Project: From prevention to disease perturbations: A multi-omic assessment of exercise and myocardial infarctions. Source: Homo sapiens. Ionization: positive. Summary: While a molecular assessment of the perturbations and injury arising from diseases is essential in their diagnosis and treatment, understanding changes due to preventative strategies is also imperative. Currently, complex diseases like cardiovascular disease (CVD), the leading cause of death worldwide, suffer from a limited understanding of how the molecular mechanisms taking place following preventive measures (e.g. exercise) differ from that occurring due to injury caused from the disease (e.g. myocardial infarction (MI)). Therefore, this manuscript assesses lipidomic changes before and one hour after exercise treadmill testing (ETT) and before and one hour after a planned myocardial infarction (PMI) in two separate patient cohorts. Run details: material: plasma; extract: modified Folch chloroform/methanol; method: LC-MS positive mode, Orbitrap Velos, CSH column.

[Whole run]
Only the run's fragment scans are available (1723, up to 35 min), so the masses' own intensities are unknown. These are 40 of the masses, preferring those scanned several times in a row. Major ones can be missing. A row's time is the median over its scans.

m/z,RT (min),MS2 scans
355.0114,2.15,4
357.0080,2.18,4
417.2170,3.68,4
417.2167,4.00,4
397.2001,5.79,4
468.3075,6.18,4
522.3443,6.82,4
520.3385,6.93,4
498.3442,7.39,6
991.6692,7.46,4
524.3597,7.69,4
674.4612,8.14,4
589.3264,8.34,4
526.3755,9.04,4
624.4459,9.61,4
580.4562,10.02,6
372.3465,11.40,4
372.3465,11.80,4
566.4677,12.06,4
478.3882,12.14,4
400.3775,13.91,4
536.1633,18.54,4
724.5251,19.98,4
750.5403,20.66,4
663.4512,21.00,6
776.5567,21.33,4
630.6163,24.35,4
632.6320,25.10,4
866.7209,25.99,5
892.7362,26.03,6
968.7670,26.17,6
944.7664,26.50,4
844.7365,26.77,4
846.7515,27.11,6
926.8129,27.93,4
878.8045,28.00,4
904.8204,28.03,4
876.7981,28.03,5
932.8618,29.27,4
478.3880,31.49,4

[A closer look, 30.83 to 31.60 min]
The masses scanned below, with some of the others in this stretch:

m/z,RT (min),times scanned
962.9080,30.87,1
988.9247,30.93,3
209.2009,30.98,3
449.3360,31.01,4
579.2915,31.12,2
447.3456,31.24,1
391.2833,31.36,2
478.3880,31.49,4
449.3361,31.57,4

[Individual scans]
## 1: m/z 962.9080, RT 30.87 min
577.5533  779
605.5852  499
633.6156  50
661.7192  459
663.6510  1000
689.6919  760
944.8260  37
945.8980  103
The ion is C61H120NO6+. Estimated probability 0.98. Likely class: Glycerolipids. A better scan would help confirm this.
Fragment ions: 661.7192 C46H93O+ | 633.6156 C42H81O3+ | 605.5852 C40H77O3+ | 577.5533 C38H73O3+

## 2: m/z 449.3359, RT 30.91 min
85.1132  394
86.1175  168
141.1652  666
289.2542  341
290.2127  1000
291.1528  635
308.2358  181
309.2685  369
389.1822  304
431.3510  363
Tentative composition C26H45N2O4+.

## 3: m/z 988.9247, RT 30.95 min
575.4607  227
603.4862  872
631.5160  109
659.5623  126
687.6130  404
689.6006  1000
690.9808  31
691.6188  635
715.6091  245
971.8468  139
Tentative composition C63H122NO6+.

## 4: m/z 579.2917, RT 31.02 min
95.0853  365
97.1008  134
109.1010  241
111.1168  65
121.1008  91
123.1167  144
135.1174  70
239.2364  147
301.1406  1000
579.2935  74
Tentative composition C32H44NaO8+. Estimated probability 0.59.
Fragment ions: 579.2935 precursor | 301.1406 C16H22NaO4+ | 239.2364 C16H31O+ | 135.1174 C10H15+ | 123.1167 C9H15+ | 121.1008 C9H13+ | 111.1168 C8H15+ | 109.1010 C8H13+ | 97.1008 C7H13+ | 95.0853 C7H11+

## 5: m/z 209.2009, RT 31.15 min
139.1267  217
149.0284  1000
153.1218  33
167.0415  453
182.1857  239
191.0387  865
Reads as siloxane background ion. A better scan would help confirm this. Estimated probability 0.93.

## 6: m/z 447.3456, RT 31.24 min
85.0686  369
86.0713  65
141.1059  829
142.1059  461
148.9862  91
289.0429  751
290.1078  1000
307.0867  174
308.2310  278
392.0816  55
Tentative composition C28H47O4+. A better scan would help confirm this. Much of the strong signal is not assigned to this ion.

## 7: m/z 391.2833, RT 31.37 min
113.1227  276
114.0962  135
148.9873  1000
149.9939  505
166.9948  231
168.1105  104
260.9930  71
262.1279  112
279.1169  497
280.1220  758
Tentative composition C24H39O4+. A better scan would help confirm this. Much of the strong signal is not assigned to this ion.

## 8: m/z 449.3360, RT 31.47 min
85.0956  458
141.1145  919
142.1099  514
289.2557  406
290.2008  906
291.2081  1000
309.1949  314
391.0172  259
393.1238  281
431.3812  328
Tentative composition C26H45N2O4+. A better scan would help confirm this.

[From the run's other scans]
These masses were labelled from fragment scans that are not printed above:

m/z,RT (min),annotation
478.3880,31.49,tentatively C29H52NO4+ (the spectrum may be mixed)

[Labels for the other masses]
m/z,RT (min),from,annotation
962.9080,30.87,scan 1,probably C61H120NO6+
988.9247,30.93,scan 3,tentatively C63H122NO6+
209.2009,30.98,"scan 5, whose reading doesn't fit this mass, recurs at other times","not assigned (perhaps background, or a peak's tail)"
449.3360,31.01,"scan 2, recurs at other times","tentatively C26H45N2O4+ (perhaps background, or a peak's tail)"
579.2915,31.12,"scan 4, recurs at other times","tentatively C32H44NaO8+ (perhaps background, or a peak's tail)"
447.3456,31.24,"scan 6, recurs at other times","tentatively C28H47O4+ (the spectrum may be mixed) (perhaps background, or a peak's tail)"
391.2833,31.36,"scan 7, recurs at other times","tentatively C24H39O4+ (the spectrum may be mixed) (perhaps background, or a peak's tail)"
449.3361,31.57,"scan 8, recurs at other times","tentatively C26H45N2O4+ (perhaps background, or a peak's tail)"